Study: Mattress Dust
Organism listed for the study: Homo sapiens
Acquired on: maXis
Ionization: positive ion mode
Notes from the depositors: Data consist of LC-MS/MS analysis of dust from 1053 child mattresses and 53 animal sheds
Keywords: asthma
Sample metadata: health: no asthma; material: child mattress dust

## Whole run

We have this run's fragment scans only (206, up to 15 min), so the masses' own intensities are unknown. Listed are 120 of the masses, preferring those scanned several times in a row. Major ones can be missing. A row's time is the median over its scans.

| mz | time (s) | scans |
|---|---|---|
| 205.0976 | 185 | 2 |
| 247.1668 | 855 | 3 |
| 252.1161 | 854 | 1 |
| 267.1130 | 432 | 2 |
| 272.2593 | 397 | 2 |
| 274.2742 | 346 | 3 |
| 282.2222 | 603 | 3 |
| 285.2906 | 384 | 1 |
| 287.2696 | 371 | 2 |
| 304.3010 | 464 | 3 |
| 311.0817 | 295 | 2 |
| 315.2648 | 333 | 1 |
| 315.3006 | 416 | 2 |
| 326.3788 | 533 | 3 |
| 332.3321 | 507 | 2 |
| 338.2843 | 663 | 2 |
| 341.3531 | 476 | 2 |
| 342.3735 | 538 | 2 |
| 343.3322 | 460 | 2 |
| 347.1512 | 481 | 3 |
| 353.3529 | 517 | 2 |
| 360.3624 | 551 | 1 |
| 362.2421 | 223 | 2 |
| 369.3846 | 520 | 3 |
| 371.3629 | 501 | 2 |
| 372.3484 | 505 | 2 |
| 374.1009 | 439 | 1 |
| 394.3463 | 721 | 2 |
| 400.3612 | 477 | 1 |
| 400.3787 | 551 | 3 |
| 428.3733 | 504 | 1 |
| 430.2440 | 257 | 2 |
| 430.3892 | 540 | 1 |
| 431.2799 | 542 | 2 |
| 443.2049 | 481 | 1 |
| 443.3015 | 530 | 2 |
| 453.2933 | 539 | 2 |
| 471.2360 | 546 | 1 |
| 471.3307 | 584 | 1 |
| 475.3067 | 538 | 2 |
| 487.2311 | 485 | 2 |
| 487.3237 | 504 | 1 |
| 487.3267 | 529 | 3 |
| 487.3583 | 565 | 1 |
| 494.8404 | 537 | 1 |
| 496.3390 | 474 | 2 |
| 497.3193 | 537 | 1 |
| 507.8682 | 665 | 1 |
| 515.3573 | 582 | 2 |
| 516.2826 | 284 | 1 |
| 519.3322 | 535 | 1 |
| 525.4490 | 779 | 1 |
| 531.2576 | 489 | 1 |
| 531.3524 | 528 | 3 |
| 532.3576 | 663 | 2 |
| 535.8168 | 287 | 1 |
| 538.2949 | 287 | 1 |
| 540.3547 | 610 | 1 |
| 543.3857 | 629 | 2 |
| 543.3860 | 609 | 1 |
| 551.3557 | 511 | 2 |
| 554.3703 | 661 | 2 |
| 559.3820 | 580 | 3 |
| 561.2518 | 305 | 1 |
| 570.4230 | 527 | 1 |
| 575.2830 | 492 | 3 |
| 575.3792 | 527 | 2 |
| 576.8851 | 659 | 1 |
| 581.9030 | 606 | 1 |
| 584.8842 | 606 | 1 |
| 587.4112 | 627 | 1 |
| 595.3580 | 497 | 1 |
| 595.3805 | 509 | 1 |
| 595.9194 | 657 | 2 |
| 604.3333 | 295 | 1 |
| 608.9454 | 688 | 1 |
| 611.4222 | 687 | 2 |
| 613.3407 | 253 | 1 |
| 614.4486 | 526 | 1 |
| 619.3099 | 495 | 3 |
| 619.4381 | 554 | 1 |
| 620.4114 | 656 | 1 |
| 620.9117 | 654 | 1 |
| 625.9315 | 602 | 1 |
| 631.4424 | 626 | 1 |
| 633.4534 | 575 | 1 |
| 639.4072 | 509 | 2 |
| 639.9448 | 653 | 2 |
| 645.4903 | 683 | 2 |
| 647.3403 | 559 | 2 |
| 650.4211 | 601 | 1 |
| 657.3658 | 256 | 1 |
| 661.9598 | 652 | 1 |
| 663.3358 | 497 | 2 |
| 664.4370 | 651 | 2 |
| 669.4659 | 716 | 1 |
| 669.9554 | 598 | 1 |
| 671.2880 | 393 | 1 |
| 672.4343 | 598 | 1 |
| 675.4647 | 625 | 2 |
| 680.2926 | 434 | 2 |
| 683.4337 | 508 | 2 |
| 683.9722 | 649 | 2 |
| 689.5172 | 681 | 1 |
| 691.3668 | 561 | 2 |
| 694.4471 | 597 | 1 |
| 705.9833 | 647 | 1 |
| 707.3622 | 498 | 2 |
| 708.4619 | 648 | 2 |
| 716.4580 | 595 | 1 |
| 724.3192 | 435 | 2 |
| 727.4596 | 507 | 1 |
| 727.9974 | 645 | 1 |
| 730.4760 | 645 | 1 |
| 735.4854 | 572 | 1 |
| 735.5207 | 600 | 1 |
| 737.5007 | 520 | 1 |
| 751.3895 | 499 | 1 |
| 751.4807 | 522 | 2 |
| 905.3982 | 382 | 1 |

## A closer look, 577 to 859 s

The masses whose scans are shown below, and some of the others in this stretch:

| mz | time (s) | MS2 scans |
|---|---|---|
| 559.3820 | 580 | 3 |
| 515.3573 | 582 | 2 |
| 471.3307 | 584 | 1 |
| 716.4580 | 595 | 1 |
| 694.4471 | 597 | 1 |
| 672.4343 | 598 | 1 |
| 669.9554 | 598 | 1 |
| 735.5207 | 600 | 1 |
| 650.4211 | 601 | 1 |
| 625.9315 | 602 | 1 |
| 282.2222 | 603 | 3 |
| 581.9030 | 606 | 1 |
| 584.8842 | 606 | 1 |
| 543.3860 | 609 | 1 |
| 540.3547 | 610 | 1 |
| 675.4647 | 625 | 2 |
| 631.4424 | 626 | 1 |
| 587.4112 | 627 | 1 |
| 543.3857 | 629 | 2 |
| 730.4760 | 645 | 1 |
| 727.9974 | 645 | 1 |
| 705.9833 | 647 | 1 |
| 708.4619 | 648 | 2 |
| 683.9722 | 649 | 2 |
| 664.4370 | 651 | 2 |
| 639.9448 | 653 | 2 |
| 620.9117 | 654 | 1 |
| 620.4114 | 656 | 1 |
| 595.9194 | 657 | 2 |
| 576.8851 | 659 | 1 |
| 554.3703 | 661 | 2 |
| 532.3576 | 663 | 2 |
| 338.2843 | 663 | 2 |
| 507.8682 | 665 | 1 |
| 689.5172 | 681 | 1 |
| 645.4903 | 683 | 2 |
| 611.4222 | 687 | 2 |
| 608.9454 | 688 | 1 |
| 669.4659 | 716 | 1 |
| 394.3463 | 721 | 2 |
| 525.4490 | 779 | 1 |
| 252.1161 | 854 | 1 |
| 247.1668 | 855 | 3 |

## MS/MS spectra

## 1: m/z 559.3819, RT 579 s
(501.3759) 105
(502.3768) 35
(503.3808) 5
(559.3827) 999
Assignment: Tentative composition C28H56NaO9+.

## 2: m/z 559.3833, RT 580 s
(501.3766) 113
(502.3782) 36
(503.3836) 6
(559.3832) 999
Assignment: Tentative composition C28H56NaO9+.

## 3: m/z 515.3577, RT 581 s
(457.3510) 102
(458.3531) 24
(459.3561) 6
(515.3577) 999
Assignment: Tentative composition C26H52NaO8+.

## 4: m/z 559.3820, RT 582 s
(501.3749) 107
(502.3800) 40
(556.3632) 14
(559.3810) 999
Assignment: Tentative composition C28H56NaO9+. This scan alone may not settle the call.

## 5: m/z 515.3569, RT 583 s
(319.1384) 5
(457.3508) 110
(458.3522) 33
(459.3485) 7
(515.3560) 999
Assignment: Tentative composition C26H52NaO8+.
Peak formulas, by exact mass:
  319.1384 C12H24NaO8+
  515.3560 precursor

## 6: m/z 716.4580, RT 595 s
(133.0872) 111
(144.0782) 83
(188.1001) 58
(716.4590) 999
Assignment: [M+NH4]+ of C34H66O12S; probably CCCCCCCCC=CCCCCCCCCOCCOCCOCCOCCOCCOCCOCCOC(=O)CS(=O)(=O)O or a near isomer. This scan alone may not settle the call.
Peak formulas, by exact mass:
  133.0872 C6H13O3+
  716.4590 precursor

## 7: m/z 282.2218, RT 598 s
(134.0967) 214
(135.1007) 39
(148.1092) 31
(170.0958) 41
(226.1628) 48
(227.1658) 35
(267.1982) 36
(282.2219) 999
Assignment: [M+H]+ of C20H27N, probably DBDPA, CC(C)(C)c1ccc(Nc2ccc(C(C)(C)C)cc2)cc1. Class: Benzene and substituted derivatives.
Ranked candidates for C20H27N [M+H]+:
  DBDPA, CC(C)(C)c1ccc(Nc2ccc(C(C)(C)C)cc2)cc1 76%
  4-butyl-N-(4-tert-butylphenyl)aniline, CCCCc1ccc(Nc2ccc(C(C)(C)C)cc2)cc1 4%
  other 20%
Peak formulas, by exact mass:
  134.0967 C9H12N+
  170.0958 C12H12N+
  282.2219 precursor

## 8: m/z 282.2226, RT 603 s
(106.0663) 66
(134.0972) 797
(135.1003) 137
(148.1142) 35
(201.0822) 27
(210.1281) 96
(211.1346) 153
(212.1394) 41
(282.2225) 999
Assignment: Tentatively N-phenyl-4-(2,4,4-trimethylpentan-2-yl)aniline, CC(C)(C)CC(C)(C)c1ccc(Nc2ccccc2)cc1 (C20H27N, [M+H]+). Class: Benzene and substituted derivatives.
Ranked candidates for C20H27N [M+H]+:
  N-phenyl-4-(2,4,4-trimethylpentan-2-yl)aniline, CC(C)(C)CC(C)(C)c1ccc(Nc2ccccc2)cc1 58%
  DBDPA, CC(C)(C)c1ccc(Nc2ccc(C(C)(C)C)cc2)cc1 10%
  4-(2-methylheptan-2-yl)-N-phenylaniline, CCCCCC(C)(C)c1ccc(Nc2ccccc2)cc1 6%
  other 26%
Peak formulas, by exact mass:
  106.0663 C7H8N+
  134.0972 C9H12N+
  210.1281 C15H16N+ (C5H12 lost)
  282.2225 precursor

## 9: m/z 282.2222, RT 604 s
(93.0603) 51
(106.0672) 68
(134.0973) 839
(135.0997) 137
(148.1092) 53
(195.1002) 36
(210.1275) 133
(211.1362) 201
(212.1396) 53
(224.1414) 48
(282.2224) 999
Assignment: Tentatively N-phenyl-4-(2,4,4-trimethylpentan-2-yl)aniline, CC(C)(C)CC(C)(C)c1ccc(Nc2ccccc2)cc1 (C20H27N, [M+H]+). Class: Benzene and substituted derivatives.
Ranked candidates for C20H27N [M+H]+:
  N-phenyl-4-(2,4,4-trimethylpentan-2-yl)aniline, CC(C)(C)CC(C)(C)c1ccc(Nc2ccccc2)cc1 57%
  DBDPA, CC(C)(C)c1ccc(Nc2ccc(C(C)(C)C)cc2)cc1 10%
  4-(2-methylheptan-2-yl)-N-phenylaniline, CCCCCC(C)(C)c1ccc(Nc2ccccc2)cc1 6%
  other 27%
Peak formulas, by exact mass:
  134.0973 C9H12N+
  210.1275 C15H16N+ (C5H12 lost)
  224.1414 C16H18N+ (C4H10 lost)
  282.2224 precursor

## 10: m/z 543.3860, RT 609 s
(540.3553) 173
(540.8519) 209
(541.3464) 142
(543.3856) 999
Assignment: The ion is C28H56NaO8+. Another ion of the same compound would help confirm this.

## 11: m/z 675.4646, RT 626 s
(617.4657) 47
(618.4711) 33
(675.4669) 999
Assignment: Tentatively CCCCCCCCCCCCCCCC(=O)OCCOCCOCCOCCOCCOCCOCCOCCOCCO or a related isomer (C34H68O11, [M+Na]+). Another ion of the same compound would help confirm this.

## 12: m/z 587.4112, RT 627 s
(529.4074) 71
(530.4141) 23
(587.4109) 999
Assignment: Likely formula C30H60O9 ([M+Na]+, ion C30H60NaO9+). Another ion of the same compound would help confirm this.

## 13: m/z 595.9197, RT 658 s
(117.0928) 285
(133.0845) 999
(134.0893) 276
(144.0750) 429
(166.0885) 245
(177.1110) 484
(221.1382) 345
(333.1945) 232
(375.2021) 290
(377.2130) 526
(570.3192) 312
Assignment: By mass alone: 144.0750 C5H10N3O2+, 117.0928 C6H13O2+. Formula: undetermined. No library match.

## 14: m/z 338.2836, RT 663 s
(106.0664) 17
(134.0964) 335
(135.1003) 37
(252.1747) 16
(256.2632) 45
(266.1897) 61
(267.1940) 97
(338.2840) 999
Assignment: [M+H]+ of C24H35N, probably CC(C)(C)CC(C)(C)c1ccc(Nc2ccc(C(C)(C)C)cc2)cc1. Class: Benzene and substituted derivatives.
Ranked candidates for C24H35N [M+H]+:
  CC(C)(C)CC(C)(C)c1ccc(Nc2ccc(C(C)(C)C)cc2)cc1 74%
  other 26%
Peak formulas, by exact mass:
  106.0664 C7H8N+
  134.0964 C9H12N+
  252.1747 C18H22N+ (C6H14 lost)
  266.1897 C19H24N+ (piece *C(C)(C)c1ccc(Nc2ccc(C(C)(C)C)cc2)cc1)
  338.2840 precursor

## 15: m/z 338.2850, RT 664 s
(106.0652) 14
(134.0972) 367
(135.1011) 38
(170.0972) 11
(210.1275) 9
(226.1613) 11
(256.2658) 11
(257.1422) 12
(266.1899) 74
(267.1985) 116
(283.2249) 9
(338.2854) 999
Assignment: [M+H]+ of C24H35N, probably CC(C)(C)CC(C)(C)c1ccc(Nc2ccc(C(C)(C)C)cc2)cc1. Class: Benzene and substituted derivatives.
Ranked candidates for C24H35N [M+H]+:
  CC(C)(C)CC(C)(C)c1ccc(Nc2ccc(C(C)(C)C)cc2)cc1 74%
  other 26%
Peak formulas, by exact mass:
  134.0972 C9H12N+
  266.1899 C19H24N+ (piece *C(C)(C)c1ccc(Nc2ccc(C(C)(C)C)cc2)cc1)
  338.2854 precursor

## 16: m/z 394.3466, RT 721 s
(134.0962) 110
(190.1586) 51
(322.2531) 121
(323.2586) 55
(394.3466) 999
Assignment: Tentatively DODPA, CC(C)(C)CC(C)(C)c1ccc(Nc2ccc(C(C)(C)CC(C)(C)C)cc2)cc1 (C28H43N, [M+H]+). Class: Benzene and substituted derivatives.
Ranked candidates for C28H43N [M+H]+:
  DODPA, CC(C)(C)CC(C)(C)c1ccc(Nc2ccc(C(C)(C)CC(C)(C)C)cc2)cc1 68%
  other 32%
Peak formulas, by exact mass:
  134.0962 C9H12N+
  190.1586 C13H20N+
  322.2531 C23H32N+ (C5H12 lost)
  394.3466 precursor

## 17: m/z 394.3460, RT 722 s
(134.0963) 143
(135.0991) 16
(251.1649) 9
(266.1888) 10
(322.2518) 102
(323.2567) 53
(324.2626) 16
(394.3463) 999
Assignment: [M+H]+ of C28H43N, probably DODPA, CC(C)(C)CC(C)(C)c1ccc(Nc2ccc(C(C)(C)CC(C)(C)C)cc2)cc1. Class: Benzene and substituted derivatives.
Ranked candidates for C28H43N [M+H]+:
  DODPA, CC(C)(C)CC(C)(C)c1ccc(Nc2ccc(C(C)(C)CC(C)(C)C)cc2)cc1 70%
  CCCCCC(C)(C)c1ccc(Nc2ccc(C(C)(C)CCCCC)cc2)cc1 12%
  CCC(C)(C)C(C)(C)c1ccc(Nc2ccc(C(C)(C)C(C)(C)CC)cc2)cc1 4%
  other 14%
Peak formulas, by exact mass:
  134.0963 C9H12N+
  266.1888 C19H24N+
  322.2518 C23H32N+ (piece *C(C)(C)c1ccc(Nc2ccc(C(C)(C)CC(C)(C)C)cc2)cc1)
  394.3463 precursor

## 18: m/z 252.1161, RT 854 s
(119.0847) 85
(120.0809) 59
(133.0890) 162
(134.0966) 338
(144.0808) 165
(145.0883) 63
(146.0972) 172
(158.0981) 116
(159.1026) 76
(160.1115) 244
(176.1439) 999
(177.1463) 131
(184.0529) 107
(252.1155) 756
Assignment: Losses from the precursor: C5H8 to 184.0529. Candidate ion formulas, none certain: C12H18N3OS+ 0.46; C14H19ClNO+ 0.09. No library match.

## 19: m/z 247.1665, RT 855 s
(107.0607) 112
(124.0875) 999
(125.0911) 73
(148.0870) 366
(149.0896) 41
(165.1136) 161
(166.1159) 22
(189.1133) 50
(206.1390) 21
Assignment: Tentative composition C12H19N6+.
Peak formulas, by exact mass:
  107.0607 C6H7N2+
  124.0875 C6H10N3+
  148.0870 C8H10N3+ (C4H9N3 lost)
  165.1136 C8H13N4+ (C4H6N2 lost)
  189.1133 C10H13N4+ (C2H6N2 lost)

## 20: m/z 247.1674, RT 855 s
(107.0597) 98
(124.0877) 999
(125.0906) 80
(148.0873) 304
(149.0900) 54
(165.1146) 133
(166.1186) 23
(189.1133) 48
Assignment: Tentative composition C12H19N6+.
Peak formulas, by exact mass:
  107.0597 C6H7N2+
  124.0877 C6H10N3+
  148.0873 C8H10N3+ (C4H9N3 lost)
  165.1146 C8H13N4+ (C4H6N2 lost)
  189.1133 C10H13N4+ (C2H6N2 lost)

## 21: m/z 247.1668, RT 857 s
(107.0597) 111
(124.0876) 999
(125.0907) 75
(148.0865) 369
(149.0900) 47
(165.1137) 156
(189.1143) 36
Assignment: Tentative composition C12H19N6+.
Peak formulas, by exact mass:
  107.0597 C6H7N2+
  124.0876 C6H10N3+
  148.0865 C8H10N3+ (C4H9N3 lost)
  165.1137 C8H13N4+ (C4H6N2 lost)

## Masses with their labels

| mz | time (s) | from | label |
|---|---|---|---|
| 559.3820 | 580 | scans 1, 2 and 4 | tentatively C28H56NaO9+ |
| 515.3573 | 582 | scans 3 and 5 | tentatively C26H52NaO8+ |
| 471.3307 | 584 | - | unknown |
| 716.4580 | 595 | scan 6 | likely CCCCCCCCC=CCCCCCCCCOCCOCCOCCOCCOCCOCCOCCOC(=O)CS(=O)(=O)O or an isomer, C34H66O12S [M+NH4]+, usually a lab contaminant |
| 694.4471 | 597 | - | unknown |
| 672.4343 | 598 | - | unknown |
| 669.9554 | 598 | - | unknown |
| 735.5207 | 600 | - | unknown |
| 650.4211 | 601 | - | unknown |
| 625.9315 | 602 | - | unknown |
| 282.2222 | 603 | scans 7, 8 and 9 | likely DBDPA, C20H27N [M+H]+, usually a lab contaminant |
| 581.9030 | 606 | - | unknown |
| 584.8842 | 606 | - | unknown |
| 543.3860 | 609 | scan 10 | probably C28H56NaO8+ |
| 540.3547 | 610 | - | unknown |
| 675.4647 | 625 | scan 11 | tentatively CCCCCCCCCCCCCCCC(=O)OCCOCCOCCOCCOCCOCCOCCOCCOCCO or an isomer, C34H68O11 [M+Na]+, usually a lab contaminant |
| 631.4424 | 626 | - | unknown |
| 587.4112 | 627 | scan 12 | probably C30H60O9 [M+Na]+ |
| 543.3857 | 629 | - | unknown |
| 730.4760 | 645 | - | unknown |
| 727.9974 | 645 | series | probably an ethoxylated polymer, one of a series with steps of C2H4O |
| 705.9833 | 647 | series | probably an ethoxylated polymer, one of a series with steps of C2H4O |
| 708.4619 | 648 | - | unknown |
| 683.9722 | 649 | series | probably an ethoxylated polymer, one of a series with steps of C2H4O |
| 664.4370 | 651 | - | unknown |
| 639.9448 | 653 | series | probably an ethoxylated polymer, one of a series with steps of C2H4O |
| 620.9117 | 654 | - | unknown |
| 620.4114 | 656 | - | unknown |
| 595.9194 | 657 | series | probably an ethoxylated polymer, one of a series with steps of C2H4O |
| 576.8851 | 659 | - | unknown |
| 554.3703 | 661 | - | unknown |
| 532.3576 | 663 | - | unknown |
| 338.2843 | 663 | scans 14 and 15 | likely CC(C)(C)CC(C)(C)c1ccc(Nc2ccc(C(C)(C)C)cc2)cc1, C24H35N [M+H]+, usually a lab contaminant |
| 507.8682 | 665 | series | probably an ethoxylated polymer, one of a series with steps of C2H4O |
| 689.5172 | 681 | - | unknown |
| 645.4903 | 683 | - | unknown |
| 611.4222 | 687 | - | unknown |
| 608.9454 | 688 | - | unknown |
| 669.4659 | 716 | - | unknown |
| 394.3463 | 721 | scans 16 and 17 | likely DODPA, C28H43N [M+H]+, usually a lab contaminant |
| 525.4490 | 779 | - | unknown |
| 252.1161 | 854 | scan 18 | unknown |
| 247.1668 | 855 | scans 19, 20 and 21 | tentatively C12H19N6+ |